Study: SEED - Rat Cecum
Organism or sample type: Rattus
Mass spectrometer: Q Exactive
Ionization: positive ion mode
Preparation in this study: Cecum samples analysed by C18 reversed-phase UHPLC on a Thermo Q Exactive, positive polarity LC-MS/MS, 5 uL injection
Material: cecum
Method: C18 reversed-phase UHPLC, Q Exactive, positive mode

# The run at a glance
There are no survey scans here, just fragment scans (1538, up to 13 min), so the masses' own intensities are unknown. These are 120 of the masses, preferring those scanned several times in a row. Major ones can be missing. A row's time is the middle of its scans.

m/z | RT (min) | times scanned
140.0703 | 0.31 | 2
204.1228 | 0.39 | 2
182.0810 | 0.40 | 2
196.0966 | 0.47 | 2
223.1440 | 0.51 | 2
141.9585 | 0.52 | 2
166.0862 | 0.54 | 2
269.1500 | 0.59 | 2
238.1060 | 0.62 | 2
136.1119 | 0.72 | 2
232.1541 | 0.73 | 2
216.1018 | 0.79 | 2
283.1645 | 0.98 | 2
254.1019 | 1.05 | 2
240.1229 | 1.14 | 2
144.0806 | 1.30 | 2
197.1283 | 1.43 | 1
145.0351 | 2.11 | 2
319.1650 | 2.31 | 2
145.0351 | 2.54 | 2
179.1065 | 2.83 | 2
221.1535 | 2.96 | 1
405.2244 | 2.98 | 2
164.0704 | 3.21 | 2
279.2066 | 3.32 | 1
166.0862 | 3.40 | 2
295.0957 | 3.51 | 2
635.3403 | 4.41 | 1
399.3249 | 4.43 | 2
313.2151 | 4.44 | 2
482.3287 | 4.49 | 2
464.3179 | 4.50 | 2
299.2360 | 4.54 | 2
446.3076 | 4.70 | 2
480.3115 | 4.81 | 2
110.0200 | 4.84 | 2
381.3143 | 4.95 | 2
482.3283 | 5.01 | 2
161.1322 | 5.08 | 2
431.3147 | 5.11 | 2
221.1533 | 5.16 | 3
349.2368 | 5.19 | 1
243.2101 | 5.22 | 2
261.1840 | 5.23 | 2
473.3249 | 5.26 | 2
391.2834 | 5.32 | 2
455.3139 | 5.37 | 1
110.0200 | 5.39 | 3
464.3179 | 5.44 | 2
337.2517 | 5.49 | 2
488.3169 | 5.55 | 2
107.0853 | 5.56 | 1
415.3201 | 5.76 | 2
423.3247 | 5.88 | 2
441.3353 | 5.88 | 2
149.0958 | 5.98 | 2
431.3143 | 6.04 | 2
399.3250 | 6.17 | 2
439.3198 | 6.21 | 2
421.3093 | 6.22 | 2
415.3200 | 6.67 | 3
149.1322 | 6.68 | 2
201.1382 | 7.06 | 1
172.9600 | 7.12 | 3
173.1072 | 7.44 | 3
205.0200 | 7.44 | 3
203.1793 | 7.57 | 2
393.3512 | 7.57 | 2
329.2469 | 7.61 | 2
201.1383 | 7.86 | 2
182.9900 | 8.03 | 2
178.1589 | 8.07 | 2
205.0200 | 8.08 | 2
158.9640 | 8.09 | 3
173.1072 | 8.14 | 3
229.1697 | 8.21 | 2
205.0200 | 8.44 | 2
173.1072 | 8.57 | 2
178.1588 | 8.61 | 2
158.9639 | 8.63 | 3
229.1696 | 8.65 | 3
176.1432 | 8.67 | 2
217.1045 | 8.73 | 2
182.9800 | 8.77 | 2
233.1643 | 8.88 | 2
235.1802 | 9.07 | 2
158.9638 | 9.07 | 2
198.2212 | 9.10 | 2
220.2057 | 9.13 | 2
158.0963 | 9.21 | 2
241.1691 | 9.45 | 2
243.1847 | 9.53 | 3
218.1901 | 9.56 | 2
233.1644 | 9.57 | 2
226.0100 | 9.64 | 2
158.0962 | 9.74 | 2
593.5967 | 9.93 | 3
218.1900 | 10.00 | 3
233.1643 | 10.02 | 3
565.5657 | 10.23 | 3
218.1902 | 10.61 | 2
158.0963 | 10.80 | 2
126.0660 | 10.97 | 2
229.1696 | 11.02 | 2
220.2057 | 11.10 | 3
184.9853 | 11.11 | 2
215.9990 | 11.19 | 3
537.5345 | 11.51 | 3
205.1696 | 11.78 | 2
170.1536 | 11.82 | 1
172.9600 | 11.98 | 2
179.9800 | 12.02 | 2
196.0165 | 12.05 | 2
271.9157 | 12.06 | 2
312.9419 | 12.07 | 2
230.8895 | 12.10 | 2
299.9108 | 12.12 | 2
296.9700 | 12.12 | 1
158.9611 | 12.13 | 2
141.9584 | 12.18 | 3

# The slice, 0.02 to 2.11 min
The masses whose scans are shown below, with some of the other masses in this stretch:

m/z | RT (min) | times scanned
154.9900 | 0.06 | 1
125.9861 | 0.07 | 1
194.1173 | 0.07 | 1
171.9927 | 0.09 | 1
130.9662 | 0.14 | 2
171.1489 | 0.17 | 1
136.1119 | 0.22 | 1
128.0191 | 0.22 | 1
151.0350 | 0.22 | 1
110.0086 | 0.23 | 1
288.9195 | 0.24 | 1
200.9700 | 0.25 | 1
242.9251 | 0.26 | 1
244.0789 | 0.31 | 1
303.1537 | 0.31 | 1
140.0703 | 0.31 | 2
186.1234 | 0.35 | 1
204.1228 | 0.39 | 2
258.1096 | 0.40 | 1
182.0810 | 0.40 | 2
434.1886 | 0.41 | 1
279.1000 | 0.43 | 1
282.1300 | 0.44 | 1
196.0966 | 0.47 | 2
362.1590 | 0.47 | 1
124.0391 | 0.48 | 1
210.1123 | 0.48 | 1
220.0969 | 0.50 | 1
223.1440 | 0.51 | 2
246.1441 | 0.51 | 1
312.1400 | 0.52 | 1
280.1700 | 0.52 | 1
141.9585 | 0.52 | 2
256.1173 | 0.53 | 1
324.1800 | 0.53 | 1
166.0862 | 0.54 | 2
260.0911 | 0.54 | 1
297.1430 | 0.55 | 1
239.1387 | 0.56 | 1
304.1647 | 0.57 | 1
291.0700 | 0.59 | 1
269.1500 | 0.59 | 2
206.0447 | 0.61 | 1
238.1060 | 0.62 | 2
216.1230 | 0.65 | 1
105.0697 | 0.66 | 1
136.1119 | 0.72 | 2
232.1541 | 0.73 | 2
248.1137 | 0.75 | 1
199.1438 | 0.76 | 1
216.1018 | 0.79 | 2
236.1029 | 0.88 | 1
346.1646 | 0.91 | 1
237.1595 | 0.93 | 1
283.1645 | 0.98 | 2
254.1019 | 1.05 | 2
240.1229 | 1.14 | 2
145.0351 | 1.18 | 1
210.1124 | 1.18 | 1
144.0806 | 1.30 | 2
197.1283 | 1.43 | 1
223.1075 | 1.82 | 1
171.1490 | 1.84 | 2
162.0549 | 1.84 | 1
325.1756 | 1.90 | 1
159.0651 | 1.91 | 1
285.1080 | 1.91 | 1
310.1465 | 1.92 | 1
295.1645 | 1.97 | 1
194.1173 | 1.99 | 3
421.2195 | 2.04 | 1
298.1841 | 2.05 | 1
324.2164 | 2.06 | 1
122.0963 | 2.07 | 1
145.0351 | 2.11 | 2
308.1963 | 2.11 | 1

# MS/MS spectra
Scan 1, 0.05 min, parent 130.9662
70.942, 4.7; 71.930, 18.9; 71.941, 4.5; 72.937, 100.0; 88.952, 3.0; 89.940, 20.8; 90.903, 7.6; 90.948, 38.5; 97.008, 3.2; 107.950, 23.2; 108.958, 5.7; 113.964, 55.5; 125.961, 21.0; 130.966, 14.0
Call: Reads as inorganic or metal-containing ion. Confidence 0.80.

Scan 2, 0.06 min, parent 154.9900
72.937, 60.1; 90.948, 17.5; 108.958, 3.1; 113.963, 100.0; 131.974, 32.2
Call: Reads as inorganic or metal-containing ion. Confidence 0.80.

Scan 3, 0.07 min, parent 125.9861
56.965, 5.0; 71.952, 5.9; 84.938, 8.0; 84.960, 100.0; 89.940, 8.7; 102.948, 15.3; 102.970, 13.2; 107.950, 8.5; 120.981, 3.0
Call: Reads as inorganic or metal-containing ion. Confidence 0.80.

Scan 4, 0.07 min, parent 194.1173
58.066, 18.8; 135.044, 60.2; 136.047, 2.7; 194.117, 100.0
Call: [M]+ of C11H16NO2; best candidate, uncertain: (4-carboxyphenyl)methyl-trimethylazanium, C[N+](C)(C)Cc1ccc(C(=O)O)cc1. Confidence 0.58.
Peaks:
  m/z 58.066 C3H8N+
  m/z 135.044 C8H7O2+ loss of C3H9N
  m/z 194.117 precursor
Chance of each structure for C11H16NO2 [M]+:
  0.58 (4-carboxyphenyl)methyl-trimethylazanium, C[N+](C)(C)Cc1ccc(C(=O)O)cc1
  0.06 (3-carboxyphenyl)methyl-trimethylazanium, C[N+](C)(C)Cc1cccc(C(=O)O)c1
  0.36 none of these

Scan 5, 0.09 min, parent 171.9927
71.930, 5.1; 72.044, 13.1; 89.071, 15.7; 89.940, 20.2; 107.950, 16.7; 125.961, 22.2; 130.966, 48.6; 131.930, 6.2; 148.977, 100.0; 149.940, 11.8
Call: Reads as inorganic or metal-containing ion. Confidence 0.80.

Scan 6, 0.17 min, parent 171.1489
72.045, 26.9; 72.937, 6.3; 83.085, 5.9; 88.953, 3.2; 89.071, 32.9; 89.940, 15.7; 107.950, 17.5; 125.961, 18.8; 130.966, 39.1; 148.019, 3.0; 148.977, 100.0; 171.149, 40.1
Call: Best ion formula, uncertain: C9H19N2O+. Much of the strong signal is not assigned to this ion.

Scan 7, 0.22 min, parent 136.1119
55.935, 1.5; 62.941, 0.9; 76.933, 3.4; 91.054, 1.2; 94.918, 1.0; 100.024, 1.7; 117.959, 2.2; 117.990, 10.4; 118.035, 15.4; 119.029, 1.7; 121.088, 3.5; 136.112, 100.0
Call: Best ion formula, uncertain: C9H14N+.

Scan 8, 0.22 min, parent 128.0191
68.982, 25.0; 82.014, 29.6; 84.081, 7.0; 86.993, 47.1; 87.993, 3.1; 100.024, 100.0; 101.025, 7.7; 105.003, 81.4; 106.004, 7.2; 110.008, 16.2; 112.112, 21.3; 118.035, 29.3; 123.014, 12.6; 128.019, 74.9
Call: Reads as magnesium adduct ion (MgC3H6NO3+). Confidence 0.73.

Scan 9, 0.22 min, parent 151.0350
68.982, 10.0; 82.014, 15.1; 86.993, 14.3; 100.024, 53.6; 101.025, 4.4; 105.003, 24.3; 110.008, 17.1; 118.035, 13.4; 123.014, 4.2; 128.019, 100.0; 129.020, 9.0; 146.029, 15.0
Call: Reads as magnesium adduct ion (MgC5H7N2O2+). Confidence 0.79.

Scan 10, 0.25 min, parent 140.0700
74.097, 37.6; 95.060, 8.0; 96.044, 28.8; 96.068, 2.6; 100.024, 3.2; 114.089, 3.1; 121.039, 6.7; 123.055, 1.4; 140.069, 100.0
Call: Best ion formula, uncertain: C7H10NO2+. The call may need more than this one scan.

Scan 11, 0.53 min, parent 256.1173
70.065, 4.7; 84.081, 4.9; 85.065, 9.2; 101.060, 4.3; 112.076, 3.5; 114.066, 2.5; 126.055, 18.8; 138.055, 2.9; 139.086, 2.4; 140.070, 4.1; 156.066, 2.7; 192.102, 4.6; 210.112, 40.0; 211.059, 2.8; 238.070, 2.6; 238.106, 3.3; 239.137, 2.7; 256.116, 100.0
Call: C12H18NO5+; most likely C12H17NO5 as [M+H]+. No structure assigned. Confidence 0.94. Class: Carboxylic acids and derivatives.
Peaks:
  m/z 70.065 C4H8N+
  m/z 84.081 C5H10N+
  m/z 85.065 C5H9O+
  m/z 101.060 C5H9O2+
  m/z 112.076 C6H10NO+
  m/z 126.055 C6H8NO2+
  m/z 138.055 C7H8NO2+
  m/z 140.070 C7H10NO2+
  m/z 156.066 C7H10NO3+
  m/z 192.102 C11H14NO2+ loss of CH2O2 + H2O
  m/z 210.112 C11H16NO3+ loss of CH2O2
  m/z 211.059 C10H11O5+ loss of C2H7N
  m/z 238.106 C12H16NO4+ loss of H2O
  m/z 256.116 precursor

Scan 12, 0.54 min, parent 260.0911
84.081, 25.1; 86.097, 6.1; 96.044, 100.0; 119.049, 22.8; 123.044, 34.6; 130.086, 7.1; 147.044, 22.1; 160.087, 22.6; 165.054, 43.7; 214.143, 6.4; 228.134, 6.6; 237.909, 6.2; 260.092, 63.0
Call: C14H14NO4+; most likely C14H14NO4 as [M]+. No structure assigned. Confidence 0.89.
Peaks:
  m/z 96.044 C5H6NO+
  m/z 119.049 C8H7O+
  m/z 123.044 C7H7O2+
  m/z 147.044 C9H7O2+
  m/z 165.054 C9H9O3+ loss of C5H5NO
  m/z 260.092 precursor
Chance of each structure for C14H14NO4 [M]+:
  0.22 O=C(O)C(Cc1ccc(O)cc1)[n+]1cccc(O)c1 (in silico)
  0.78 none of these

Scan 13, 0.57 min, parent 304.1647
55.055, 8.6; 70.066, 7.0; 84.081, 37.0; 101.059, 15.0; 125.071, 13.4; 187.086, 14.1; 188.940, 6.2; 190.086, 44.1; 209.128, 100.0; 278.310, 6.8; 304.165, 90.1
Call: Best ion formula, uncertain: C16H22N3O3+. Another ion of the same compound would help confirm this. Confidence 0.56.
Peaks:
  m/z 55.055 C4H7+
  m/z 70.066 C4H8N+
  m/z 84.081 C5H10N+
  m/z 101.059 C5H9O2+
  m/z 125.071 C6H9N2O+
  m/z 187.086 C11H11N2O+
  m/z 190.086 C11H12NO2+
  m/z 209.128 C11H17N2O2+ loss of C5H5NO
  m/z 304.165 precursor

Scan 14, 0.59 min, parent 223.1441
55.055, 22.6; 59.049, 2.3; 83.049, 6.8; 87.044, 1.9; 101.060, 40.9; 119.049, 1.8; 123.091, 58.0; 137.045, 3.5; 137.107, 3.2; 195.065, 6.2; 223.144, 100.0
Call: Best ion formula, uncertain: C12H19N2O2+. Confidence 0.84.
Peaks:
  m/z 55.055 C4H7+
  m/z 83.049 C5H7O+
  m/z 101.060 C5H9O2+
  m/z 123.091 C7H11N2+
  m/z 137.107 C8H13N2+ loss of C4H6O2
  m/z 223.144 precursor

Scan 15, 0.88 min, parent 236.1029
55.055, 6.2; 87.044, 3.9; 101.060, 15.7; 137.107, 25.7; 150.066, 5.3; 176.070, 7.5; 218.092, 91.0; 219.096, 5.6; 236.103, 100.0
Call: C11H14N3O3+; most likely C11H13N3O3 as [M+H]+. No structure assigned. Confidence 0.85.
Peaks:
  m/z 55.055 C4H7+
  m/z 87.044 C4H7O2+
  m/z 101.060 C5H9O2+
  m/z 137.107 C8H13N2+ loss of C3HNO3
  m/z 150.066 C7H8N3O+ loss of C4H6O2
  m/z 176.070 C10H10NO2+ loss of CH4N2O
  m/z 218.092 C11H12N3O2+ loss of H2O
  m/z 236.103 precursor
Chance of each structure for C11H13N3O3 [M+H]+:
  0.37 4-[(2-oxo-1,3-dihydrobenzimidazol-5-yl)amino]butanoic acid, O=C(O)CCCNc1ccc2[nH]c(=O)[nH]c2c1
  0.63 none of these

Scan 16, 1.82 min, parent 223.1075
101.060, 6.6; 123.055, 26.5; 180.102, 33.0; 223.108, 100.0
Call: C11H15N2O3+; most likely C11H14N2O3 as [M+H]+. No structure assigned. Confidence 0.88.
Peaks:
  m/z 101.060 C5H9O2+
  m/z 123.055 C6H7N2O+
  m/z 180.102 C10H14NO2+ loss of HNCO
  m/z 223.108 precursor

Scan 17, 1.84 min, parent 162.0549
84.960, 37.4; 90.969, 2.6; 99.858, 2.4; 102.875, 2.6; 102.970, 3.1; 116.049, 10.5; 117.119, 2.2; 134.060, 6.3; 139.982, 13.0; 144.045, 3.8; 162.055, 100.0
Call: Best ion formula, uncertain: C9H8NO2+.

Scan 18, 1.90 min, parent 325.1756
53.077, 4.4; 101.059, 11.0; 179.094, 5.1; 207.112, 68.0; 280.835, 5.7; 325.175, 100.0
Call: C16H25N2O5+; most likely C16H24N2O5 as [M+H]+. No structure assigned. A better scan would help confirm this. Confidence 0.77.
Peaks:
  m/z 101.059 C5H9O2+
  m/z 207.112 C11H15N2O2+
  m/z 325.175 precursor

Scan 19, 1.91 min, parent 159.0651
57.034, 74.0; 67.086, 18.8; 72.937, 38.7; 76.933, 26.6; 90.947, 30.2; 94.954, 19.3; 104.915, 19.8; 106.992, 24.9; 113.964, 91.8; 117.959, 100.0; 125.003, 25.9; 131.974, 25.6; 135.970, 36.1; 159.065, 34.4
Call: Best ion formula, uncertain: C7H11O4+. A better scan would help confirm this.

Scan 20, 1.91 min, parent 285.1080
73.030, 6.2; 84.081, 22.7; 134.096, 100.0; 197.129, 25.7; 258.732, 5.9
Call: Small ions: 84.081 C5H10N+. Possible markers: 84.081 (lysine or pipecolate immonium). Formula candidates: C12H17N2O6+, score 0.08. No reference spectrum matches.

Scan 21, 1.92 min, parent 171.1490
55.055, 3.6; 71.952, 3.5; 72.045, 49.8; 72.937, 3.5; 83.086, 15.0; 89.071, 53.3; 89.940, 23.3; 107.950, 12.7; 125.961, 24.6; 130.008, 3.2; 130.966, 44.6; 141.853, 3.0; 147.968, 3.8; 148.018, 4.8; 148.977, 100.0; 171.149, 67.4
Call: Best ion formula, uncertain: C9H19N2O+. Much of the strong signal is not assigned to this ion.

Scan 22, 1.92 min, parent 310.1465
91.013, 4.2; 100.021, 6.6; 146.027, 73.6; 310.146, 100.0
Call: Best ion formula, uncertain: C16H24NO3S+. A better scan would help confirm this. Confidence 0.80.
Peaks:
  m/z 100.021 C4H6NS+
  m/z 146.027 C5H8NO2S+
  m/z 310.146 precursor
Chance of each structure for C16H23NO3S [M+H]+:
  0.24 CCC(C)(C)c1ccc(OCC2NC(C(=O)O)CS2)cc1
  0.07 Cc1ccc(C(C)(C)C)c(OCC2NC(C(=O)O)CS2)c1
  0.69 none of these

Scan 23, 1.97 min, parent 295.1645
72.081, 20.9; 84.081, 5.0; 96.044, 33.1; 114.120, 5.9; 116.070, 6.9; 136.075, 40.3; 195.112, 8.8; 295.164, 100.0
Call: C15H23N2O4+; most likely C15H22N2O4 as [M+H]+. No structure assigned. Confidence 0.93. Class: Carboxylic acids and derivatives.
Peaks:
  m/z 72.081 C4H10N+
  m/z 84.081 C5H10N+
  m/z 96.044 C5H6NO+
  m/z 116.070 C5H10NO2+
  m/z 136.075 C8H10NO+
  m/z 195.112 C10H15N2O2+
  m/z 295.164 precursor
Chance of each structure for C15H22N2O4 [M+H]+:
  0.11 H-Tyr-Ile-OH, CCC(C)C(NC(=O)C(N)Cc1ccc(O)cc1)C(=O)O
  0.10 H-Tyr-Leu-OH, CC(C)CC(NC(=O)C(N)Cc1ccc(O)cc1)C(=O)O
  0.79 none of these

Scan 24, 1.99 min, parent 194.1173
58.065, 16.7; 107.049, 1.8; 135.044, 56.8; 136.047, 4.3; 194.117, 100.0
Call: [M]+ of C11H16NO2; best candidate, uncertain: (4-carboxyphenyl)methyl-trimethylazanium, C[N+](C)(C)Cc1ccc(C(=O)O)cc1. Confidence 0.57.
Peaks:
  m/z 58.065 C3H8N+
  m/z 135.044 C8H7O2+ loss of C3H9N
  m/z 194.117 precursor
Chance of each structure for C11H16NO2 [M]+:
  0.57 (4-carboxyphenyl)methyl-trimethylazanium, C[N+](C)(C)Cc1ccc(C(=O)O)cc1
  0.06 (3-carboxyphenyl)methyl-trimethylazanium, C[N+](C)(C)Cc1cccc(C(=O)O)c1
  0.37 none of these

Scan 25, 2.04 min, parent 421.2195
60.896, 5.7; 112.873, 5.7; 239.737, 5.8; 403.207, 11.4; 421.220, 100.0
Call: Best ion formula, uncertain: C21H34NaO7+.

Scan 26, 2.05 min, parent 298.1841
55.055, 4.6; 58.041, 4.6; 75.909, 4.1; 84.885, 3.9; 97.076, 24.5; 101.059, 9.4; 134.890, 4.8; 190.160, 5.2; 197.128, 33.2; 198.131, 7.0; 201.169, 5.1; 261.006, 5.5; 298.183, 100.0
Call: Small ions: 101.059 C5H9O2+, 97.076 C5H9N2+, 55.055 C4H7+. No confident formula. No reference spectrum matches.

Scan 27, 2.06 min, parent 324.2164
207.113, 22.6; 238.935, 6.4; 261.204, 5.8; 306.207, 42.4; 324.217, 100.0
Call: Composition C18H30NO4+; not identified further.

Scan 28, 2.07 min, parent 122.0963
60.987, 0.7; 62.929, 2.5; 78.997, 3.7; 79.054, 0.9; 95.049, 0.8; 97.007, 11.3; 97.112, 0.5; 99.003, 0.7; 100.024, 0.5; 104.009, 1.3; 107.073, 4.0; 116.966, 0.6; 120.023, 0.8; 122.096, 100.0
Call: Best ion formula, uncertain: C8H12N+.

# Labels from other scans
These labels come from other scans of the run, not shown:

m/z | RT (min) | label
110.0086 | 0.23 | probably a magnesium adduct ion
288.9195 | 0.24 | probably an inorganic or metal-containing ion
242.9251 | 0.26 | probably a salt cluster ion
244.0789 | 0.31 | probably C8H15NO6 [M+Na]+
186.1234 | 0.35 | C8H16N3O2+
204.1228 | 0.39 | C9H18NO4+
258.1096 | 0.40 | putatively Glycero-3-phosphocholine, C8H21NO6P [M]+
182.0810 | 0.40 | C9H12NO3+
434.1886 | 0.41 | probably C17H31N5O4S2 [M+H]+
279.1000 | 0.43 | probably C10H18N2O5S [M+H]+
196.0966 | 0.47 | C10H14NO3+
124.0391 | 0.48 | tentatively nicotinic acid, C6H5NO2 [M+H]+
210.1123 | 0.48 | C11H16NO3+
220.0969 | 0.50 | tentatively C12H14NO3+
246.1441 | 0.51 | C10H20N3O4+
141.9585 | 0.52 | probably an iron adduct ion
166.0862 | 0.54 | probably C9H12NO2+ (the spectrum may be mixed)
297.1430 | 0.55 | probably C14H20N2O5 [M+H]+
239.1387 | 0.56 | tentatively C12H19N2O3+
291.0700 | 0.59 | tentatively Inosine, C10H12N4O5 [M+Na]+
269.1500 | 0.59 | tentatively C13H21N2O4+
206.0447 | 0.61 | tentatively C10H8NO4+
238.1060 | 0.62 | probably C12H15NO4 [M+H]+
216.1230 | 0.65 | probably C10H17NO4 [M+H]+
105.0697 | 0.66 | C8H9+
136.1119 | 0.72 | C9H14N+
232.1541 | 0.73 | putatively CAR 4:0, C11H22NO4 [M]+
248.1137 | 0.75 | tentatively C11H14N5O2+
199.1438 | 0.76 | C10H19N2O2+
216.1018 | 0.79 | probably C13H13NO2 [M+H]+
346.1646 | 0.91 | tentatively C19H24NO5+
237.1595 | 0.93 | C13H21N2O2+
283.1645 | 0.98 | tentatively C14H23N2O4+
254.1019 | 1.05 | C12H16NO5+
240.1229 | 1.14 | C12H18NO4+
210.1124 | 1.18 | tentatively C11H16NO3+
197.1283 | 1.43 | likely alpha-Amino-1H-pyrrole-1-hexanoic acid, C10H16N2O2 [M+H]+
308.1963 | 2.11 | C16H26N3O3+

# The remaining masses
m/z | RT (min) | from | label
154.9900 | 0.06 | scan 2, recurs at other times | probably an inorganic or metal-containing ion (perhaps background, or a peak's tail)
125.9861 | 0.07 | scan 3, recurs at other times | probably an inorganic or metal-containing ion (perhaps background, or a peak's tail)
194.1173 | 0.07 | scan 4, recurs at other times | tentatively (4-carboxyphenyl)methyl-trimethylazanium, C11H16NO2 [M]+, usually a lab contaminant (perhaps background, or a peak's tail)
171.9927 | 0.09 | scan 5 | probably an inorganic or metal-containing ion
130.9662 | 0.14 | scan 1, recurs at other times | probably an inorganic or metal-containing ion (perhaps background, or a peak's tail)
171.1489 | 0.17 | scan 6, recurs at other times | tentatively C9H19N2O+ (the spectrum may be mixed) (perhaps background, or a peak's tail)
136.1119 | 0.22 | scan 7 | tentatively C9H14N+
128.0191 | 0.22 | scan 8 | probably a magnesium adduct ion
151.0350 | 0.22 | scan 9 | probably a magnesium adduct ion
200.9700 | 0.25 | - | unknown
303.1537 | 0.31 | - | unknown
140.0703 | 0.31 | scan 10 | tentatively C7H10NO2+
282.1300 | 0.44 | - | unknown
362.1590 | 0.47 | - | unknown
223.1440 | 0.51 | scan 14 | tentatively C12H19N2O2+
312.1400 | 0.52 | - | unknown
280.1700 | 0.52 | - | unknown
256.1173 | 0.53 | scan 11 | probably C12H17NO5 [M+H]+
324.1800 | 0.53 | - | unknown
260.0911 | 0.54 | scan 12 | probably C14H14NO4 [M]+
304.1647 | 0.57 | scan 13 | tentatively C16H22N3O3+
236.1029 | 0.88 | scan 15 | probably C11H13N3O3 [M+H]+
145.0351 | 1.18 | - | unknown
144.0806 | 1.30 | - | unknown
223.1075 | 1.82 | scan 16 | probably C11H14N2O3 [M+H]+
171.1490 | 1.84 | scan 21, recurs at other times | tentatively C9H19N2O+ (the spectrum may be mixed) (perhaps background, or a peak's tail)
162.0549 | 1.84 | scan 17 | tentatively C9H8NO2+
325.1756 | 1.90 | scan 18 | probably C16H24N2O5 [M+H]+
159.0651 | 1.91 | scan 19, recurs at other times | tentatively C7H11O4+ (perhaps background, or a peak's tail)
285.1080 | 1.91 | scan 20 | unknown
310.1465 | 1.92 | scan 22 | tentatively C16H24NO3S+
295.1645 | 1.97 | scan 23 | probably C15H22N2O4 [M+H]+
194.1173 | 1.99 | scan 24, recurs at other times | tentatively (4-carboxyphenyl)methyl-trimethylazanium, C11H16NO2 [M]+, usually a lab contaminant (perhaps background, or a peak's tail)
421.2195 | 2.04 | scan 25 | tentatively C21H34NaO7+
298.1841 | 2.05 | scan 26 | unknown
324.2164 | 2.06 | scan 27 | probably C18H30NO4+
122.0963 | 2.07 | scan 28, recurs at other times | tentatively C8H12N+ (perhaps background, or a peak's tail)
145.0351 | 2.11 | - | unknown